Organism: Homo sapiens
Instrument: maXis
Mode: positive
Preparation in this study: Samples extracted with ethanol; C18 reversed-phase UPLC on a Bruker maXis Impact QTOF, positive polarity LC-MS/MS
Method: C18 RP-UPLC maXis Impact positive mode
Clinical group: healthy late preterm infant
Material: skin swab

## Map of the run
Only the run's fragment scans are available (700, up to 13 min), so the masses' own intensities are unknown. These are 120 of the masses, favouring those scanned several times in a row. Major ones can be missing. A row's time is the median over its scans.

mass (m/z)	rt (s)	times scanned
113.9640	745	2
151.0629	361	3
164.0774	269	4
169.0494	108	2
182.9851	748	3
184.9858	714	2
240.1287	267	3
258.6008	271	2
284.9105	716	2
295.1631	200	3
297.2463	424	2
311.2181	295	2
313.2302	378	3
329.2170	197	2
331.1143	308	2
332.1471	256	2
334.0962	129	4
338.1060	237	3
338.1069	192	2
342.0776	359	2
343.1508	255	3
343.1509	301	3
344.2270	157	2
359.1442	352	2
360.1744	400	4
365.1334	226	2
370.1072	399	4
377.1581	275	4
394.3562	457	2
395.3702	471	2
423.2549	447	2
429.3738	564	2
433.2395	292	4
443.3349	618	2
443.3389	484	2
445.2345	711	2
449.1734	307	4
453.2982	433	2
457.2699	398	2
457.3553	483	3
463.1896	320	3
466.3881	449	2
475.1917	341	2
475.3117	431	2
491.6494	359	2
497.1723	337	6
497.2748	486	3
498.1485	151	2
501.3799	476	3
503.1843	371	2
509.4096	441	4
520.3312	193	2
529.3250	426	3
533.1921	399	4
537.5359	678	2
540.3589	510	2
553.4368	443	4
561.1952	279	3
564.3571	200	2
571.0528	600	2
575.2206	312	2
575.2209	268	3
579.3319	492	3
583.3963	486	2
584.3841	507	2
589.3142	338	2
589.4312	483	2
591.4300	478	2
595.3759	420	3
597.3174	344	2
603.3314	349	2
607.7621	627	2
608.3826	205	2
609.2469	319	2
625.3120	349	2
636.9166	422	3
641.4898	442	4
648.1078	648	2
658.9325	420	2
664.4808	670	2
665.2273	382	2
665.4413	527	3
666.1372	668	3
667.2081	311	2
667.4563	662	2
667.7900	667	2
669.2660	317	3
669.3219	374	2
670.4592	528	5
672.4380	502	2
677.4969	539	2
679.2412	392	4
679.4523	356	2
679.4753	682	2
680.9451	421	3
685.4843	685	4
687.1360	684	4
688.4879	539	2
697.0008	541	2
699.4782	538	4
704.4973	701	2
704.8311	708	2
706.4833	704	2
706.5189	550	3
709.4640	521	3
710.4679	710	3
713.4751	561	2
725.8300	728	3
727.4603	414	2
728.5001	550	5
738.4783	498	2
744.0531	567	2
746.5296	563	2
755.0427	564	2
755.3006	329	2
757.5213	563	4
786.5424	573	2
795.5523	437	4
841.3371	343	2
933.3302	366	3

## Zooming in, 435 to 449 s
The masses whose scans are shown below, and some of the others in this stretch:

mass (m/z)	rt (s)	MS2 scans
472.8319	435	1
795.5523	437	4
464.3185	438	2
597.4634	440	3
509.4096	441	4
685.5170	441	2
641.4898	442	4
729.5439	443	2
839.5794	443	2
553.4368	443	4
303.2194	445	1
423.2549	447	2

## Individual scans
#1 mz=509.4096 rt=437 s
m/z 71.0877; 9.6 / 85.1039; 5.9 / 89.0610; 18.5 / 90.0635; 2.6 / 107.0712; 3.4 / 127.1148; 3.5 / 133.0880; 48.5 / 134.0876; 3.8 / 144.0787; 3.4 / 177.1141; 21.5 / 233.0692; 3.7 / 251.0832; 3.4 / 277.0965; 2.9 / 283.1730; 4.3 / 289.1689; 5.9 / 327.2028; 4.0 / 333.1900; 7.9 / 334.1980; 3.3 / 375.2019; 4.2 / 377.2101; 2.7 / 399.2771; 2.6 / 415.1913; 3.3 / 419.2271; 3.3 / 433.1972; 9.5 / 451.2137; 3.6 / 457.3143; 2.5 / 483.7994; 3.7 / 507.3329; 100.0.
Composition C27H57O8+; not identified further. A better scan would help confirm this.

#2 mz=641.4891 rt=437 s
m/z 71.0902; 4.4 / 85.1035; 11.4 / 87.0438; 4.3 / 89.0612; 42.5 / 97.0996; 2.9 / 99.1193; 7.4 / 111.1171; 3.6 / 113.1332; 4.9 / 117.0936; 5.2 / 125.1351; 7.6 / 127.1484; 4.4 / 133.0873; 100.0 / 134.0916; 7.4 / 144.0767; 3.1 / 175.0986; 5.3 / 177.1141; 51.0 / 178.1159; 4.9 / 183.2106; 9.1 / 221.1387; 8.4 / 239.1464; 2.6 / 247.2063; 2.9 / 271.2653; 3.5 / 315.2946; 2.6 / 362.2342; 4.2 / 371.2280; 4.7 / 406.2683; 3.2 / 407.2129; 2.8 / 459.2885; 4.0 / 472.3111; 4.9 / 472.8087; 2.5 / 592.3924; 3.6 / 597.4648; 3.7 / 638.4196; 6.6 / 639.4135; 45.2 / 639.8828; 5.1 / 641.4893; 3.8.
Ion C33H69O11+, likely [M+H]+ of C33H68O11; structure open. (p = 0.88). Likely class: Organooxygen compounds. A better scan would help confirm this.
Candidates for C33H68O11 [M+H]+, with the chance of each:
C13-Alcohol-10-ethoxylate, CCCCCCCCCCCCCOCCOCCOCCOCCOCCOCCOCCOCCOCCOCCO 0.27
something else 0.73

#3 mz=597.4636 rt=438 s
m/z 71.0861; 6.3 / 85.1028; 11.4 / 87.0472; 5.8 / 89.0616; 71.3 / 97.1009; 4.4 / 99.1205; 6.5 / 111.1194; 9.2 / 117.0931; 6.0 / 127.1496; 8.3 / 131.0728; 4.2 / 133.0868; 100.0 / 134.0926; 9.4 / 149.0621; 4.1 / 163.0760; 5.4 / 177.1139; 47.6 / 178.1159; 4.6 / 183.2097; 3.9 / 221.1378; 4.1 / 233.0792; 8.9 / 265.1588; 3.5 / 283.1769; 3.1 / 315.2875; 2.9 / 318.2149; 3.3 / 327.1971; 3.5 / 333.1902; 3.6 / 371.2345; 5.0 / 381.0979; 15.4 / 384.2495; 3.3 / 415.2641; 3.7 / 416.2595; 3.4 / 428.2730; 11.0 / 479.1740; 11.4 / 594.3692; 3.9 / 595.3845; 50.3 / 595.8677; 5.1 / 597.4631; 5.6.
Ion C31H65O10+, likely [M+H]+ of C31H64O10; structure open. (p = 0.82). Likely class: Organooxygen compounds. A better scan would help confirm this.
Candidates for C31H64O10 [M+H]+, with the chance of each:
CCCCCCCCCCCCCOCCOCCOCCOCCOCCOCCOCCOCCOCCO 0.21
CC(C)CCCCCCCCCCOCCOCCOCCOCCOCCOCCOCCOCCOCCO 0.03
CCCCCCCCCCC(C)COCCOCCOCCOCCOCCOCCOCCOCCOCCO 0.03
something else 0.73

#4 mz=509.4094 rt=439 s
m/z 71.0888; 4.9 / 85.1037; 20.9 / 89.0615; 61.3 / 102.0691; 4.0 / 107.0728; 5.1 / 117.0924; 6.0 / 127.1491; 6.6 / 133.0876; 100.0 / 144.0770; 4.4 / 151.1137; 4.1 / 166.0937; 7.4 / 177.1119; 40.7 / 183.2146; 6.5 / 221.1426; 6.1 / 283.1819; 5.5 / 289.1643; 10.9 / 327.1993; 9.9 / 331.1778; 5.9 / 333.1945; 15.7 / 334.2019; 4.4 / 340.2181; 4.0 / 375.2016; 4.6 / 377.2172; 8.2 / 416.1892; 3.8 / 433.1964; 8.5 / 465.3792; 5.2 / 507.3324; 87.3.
Peaks explained: 465.3792 C25H53O7+, 327.1993 C14H31O8+, 151.1137 C10H15O+, 127.1491 C9H19+, 117.0924 C6H13O2+. Best ion formula, uncertain: C27H57O8+. (p = 0.52).
Candidates for C27H56O8 [M+H]+, with the chance of each:
CCCCCCCCCCCCCOCCOCCOCCOCCOCCOCCOCCO 0.21
CC(C)CCCCCCCCCCOCCOCCOCCOCCOCCOCCOCCO 0.04
something else 0.75

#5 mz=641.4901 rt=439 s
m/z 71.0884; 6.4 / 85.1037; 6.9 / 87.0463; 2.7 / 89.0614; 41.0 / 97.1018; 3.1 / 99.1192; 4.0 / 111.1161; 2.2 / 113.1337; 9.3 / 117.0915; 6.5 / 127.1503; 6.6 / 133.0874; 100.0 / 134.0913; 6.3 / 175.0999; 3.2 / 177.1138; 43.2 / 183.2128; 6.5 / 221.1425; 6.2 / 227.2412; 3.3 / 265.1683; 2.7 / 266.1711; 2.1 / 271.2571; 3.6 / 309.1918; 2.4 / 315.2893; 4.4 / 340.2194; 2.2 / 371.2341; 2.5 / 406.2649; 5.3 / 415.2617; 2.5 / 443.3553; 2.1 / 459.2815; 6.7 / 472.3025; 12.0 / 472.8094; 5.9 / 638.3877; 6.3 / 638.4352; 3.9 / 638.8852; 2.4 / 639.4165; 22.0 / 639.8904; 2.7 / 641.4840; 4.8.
Ion C33H69O11+, likely [M+H]+ of C33H68O11; structure open. (p = 0.85). Likely class: Organooxygen compounds. A better scan would help confirm this.
Candidates for C33H68O11 [M+H]+, with the chance of each:
C13-Alcohol-10-ethoxylate, CCCCCCCCCCCCCOCCOCCOCCOCCOCCOCCOCCOCCOCCOCCO 0.27
something else 0.73

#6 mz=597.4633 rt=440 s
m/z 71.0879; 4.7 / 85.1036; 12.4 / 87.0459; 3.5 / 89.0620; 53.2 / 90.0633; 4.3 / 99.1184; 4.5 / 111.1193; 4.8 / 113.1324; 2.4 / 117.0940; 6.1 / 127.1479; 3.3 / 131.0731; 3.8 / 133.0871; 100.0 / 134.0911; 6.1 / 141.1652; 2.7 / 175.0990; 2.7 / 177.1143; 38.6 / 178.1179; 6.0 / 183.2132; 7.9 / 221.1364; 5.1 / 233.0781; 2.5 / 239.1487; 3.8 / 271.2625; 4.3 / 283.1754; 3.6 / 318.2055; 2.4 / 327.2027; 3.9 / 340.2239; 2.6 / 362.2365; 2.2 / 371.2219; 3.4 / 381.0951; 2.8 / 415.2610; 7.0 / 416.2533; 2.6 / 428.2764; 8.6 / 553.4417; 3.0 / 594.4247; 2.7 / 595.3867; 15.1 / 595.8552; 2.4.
Ion C31H65O10+, likely [M+H]+ of C31H64O10; structure open. (p = 0.85). Likely class: Organooxygen compounds. A better scan would help confirm this.
Candidates for C31H64O10 [M+H]+, with the chance of each:
CCCCCCCCCCCCCOCCOCCOCCOCCOCCOCCOCCOCCOCCO 0.21
CC(C)CCCCCCCCCCOCCOCCOCCOCCOCCOCCOCCOCCOCCO 0.03
CCCCCCCCCCC(C)COCCOCCOCCOCCOCCOCCOCCOCCOCCO 0.03
something else 0.73

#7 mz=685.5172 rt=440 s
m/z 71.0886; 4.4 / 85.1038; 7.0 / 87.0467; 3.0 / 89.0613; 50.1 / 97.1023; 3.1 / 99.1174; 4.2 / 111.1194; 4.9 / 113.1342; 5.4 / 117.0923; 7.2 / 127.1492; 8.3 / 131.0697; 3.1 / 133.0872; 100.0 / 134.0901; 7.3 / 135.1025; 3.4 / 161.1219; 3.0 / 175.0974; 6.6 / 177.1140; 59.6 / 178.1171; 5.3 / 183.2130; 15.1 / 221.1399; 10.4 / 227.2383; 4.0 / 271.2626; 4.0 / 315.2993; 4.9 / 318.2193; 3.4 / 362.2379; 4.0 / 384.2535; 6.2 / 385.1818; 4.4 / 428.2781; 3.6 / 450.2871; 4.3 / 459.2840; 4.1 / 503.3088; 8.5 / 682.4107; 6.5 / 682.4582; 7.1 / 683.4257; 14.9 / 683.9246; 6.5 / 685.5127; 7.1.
Peaks explained: 177.1140 C8H17O4+, 133.0872 C6H13O3+, 89.0613 C4H9O2+. Ion C35H73O12+, likely [M+H]+ of C35H72O12; structure open. (p = 0.89). Likely class: Organooxygen compounds.
Candidates for C35H72O12 [M+H]+, with the chance of each:
CCCCCCCCCCCCCOCCOCCOCCOCCOCCOCCOCCOCCOCCOCCOCCO 0.42
CC(C)CCCCCCCCCCOCCOCCOCCOCCOCCOCCOCCOCCOCCOCCOCCO 0.05
something else 0.53

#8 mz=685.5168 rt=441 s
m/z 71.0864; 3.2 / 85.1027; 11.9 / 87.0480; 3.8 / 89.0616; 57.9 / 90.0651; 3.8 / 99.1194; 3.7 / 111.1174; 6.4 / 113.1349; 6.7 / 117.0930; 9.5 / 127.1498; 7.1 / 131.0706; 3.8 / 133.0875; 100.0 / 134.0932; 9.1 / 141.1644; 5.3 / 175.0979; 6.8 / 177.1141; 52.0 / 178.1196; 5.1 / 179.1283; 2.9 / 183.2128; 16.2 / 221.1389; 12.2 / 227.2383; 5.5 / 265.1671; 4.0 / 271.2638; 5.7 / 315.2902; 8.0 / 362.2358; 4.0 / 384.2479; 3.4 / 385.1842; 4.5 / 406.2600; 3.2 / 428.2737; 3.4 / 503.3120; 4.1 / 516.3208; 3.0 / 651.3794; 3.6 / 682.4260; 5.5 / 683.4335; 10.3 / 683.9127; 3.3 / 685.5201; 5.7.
Fragments: 221.1389 C10H21O5+, 183.2128 C13H27+, 177.1141 C8H17O4+, 133.0875 C6H13O3+, 89.0616 C4H9O2+, 85.1027 C6H13+. [M+H]+ of C35H72O12; a weak lead is CCCCCCCCCCCCCOCCOCCOCCOCCOCCOCCOCCOCCOCCOCCOCCO or something close to it. (p = 0.50). Likely class: Organooxygen compounds.
Candidates for C35H72O12 [M+H]+, with the chance of each:
CCCCCCCCCCCCCOCCOCCOCCOCCOCCOCCOCCOCCOCCOCCOCCO 0.42
CC(C)CCCCCCCCCCOCCOCCOCCOCCOCCOCCOCCOCCOCCOCCOCCO 0.05
something else 0.53

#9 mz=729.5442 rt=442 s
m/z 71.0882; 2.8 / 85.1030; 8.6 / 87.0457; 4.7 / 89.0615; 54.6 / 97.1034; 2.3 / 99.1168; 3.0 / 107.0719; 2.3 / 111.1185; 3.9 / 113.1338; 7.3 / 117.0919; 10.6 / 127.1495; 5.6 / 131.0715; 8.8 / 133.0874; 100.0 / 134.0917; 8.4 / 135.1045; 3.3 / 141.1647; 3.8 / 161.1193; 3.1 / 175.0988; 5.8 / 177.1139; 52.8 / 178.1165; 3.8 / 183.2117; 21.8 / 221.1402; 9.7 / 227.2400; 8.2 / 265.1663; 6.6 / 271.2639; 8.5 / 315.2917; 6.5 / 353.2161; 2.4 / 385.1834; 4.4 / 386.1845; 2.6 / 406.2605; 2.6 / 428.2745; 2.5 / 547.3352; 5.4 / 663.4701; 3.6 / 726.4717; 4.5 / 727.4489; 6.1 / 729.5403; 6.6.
Best ion formula, uncertain: C37H77O13+. Another ion of the same compound would help confirm this. (p = 0.72)

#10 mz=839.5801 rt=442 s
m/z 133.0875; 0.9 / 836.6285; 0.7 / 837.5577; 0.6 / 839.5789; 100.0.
Best ion formula, uncertain: C41H84NaO15+. A better scan would help confirm this.

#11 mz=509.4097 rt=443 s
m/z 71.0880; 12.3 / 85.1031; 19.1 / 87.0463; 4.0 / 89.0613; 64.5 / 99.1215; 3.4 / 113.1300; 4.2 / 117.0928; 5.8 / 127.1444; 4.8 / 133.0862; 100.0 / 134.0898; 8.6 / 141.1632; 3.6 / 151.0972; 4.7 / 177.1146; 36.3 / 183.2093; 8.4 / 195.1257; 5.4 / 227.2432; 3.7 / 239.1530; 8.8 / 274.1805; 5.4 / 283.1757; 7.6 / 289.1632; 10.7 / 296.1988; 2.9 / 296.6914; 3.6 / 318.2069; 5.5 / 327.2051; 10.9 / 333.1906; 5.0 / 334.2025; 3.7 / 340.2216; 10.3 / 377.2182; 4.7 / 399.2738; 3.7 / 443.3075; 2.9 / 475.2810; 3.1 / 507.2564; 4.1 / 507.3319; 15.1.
Ion C27H57O8+, likely [M+H]+ of C27H56O8; structure open. (p = 0.86). Likely class: Organooxygen compounds. A better scan would help confirm this.
Candidates for C27H56O8 [M+H]+, with the chance of each:
CCCCCCCCCCCCCOCCOCCOCCOCCOCCOCCOCCO 0.10
CC(C)CCCCCCCCCCOCCOCCOCCOCCOCCOCCOCCO 0.08
something else 0.82

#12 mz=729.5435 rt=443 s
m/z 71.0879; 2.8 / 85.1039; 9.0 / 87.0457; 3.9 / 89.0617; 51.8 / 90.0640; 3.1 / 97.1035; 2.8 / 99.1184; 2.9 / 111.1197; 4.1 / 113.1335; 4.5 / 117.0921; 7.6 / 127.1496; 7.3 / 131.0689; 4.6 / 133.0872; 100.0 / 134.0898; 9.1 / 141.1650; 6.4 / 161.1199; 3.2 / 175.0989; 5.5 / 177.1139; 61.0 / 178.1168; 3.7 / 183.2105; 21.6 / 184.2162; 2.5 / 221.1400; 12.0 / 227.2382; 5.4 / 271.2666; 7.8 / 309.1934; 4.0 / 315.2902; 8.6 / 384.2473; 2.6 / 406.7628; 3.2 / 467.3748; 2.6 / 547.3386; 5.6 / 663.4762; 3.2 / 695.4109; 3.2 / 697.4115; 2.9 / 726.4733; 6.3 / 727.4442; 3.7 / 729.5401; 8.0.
Best ion formula, uncertain: C37H77O13+. Another ion of the same compound would help confirm this. (p = 0.71)

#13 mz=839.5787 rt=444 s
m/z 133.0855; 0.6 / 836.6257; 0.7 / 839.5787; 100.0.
Best ion formula, uncertain: C41H84NaO15+. A better scan would help confirm this.

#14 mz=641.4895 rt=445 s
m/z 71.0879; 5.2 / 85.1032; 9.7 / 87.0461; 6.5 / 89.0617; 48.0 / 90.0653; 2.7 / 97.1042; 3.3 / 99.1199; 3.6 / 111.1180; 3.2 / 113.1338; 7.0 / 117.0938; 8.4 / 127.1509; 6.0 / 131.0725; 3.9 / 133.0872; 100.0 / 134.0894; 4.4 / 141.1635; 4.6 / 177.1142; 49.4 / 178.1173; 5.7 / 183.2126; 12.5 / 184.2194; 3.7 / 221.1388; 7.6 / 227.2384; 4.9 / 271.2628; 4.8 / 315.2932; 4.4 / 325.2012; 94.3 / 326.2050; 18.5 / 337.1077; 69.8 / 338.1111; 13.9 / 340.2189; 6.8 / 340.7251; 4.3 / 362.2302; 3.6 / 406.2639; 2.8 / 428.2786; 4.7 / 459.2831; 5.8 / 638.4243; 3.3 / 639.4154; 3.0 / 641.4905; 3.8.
Ion C33H69O11+, likely [M+H]+ of C33H68O11; structure open. (p = 0.87). Likely class: Organooxygen compounds. A better scan would help confirm this.
Candidates for C33H68O11 [M+H]+, with the chance of each:
C13-Alcohol-10-ethoxylate, CCCCCCCCCCCCCOCCOCCOCCOCCOCCOCCOCCOCCOCCOCCO 0.27
something else 0.73

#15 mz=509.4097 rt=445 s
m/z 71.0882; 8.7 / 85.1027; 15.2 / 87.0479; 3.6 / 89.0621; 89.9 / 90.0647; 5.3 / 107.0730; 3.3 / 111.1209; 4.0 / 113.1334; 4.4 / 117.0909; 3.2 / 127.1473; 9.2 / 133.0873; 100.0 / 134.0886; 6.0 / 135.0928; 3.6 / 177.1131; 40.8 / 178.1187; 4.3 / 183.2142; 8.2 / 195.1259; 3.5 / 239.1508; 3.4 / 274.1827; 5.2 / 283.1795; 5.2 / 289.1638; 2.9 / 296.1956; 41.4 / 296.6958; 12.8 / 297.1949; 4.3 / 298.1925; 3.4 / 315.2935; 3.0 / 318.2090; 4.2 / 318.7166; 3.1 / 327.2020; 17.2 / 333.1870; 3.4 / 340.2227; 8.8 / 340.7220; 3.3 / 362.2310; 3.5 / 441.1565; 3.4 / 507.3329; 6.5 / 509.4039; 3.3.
Ion C27H57O8+, likely [M+H]+ of C27H56O8; structure open. (p = 0.84). Likely class: Organooxygen compounds. A better scan would help confirm this.
Candidates for C27H56O8 [M+H]+, with the chance of each:
CCCCCCCCCCCCCOCCOCCOCCOCCOCCOCCOCCO 0.10
CC(C)CCCCCCCCCCOCCOCCOCCOCCOCCOCCOCCO 0.08
something else 0.82

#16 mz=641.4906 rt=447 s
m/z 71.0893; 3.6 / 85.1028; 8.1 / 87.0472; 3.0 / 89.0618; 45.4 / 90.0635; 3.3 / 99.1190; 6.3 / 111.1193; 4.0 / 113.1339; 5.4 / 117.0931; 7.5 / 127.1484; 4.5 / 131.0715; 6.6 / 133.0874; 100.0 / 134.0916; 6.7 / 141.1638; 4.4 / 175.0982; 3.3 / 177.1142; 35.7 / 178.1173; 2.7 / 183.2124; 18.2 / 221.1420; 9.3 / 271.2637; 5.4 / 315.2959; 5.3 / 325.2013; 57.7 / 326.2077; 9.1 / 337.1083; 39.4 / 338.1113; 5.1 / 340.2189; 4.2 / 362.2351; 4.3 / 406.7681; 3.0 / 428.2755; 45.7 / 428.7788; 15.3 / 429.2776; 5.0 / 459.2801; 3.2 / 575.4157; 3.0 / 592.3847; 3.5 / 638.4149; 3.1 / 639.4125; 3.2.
Ion C33H69O11+, likely [M+H]+ of C33H68O11; structure open. (p = 0.80). Likely class: Organooxygen compounds. A better scan would help confirm this.
Candidates for C33H68O11 [M+H]+, with the chance of each:
C13-Alcohol-10-ethoxylate, CCCCCCCCCCCCCOCCOCCOCCOCCOCCOCCOCCOCCOCCOCCO 0.24
something else 0.76

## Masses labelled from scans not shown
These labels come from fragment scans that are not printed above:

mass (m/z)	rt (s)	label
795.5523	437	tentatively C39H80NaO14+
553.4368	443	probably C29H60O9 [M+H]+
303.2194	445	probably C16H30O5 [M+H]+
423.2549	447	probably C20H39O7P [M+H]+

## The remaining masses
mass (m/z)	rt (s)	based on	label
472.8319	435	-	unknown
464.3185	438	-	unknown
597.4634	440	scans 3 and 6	probably C31H64O10 [M+H]+
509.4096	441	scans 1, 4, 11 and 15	probably C27H56O8 [M+H]+
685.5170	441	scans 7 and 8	tentatively CCCCCCCCCCCCCOCCOCCOCCOCCOCCOCCOCCOCCOCCOCCOCCO or an isomer, C35H72O12 [M+H]+, usually a lab contaminant
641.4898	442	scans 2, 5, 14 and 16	probably C33H68O11 [M+H]+
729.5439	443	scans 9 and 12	tentatively C37H77O13+
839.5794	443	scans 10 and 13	tentatively C41H84NaO15+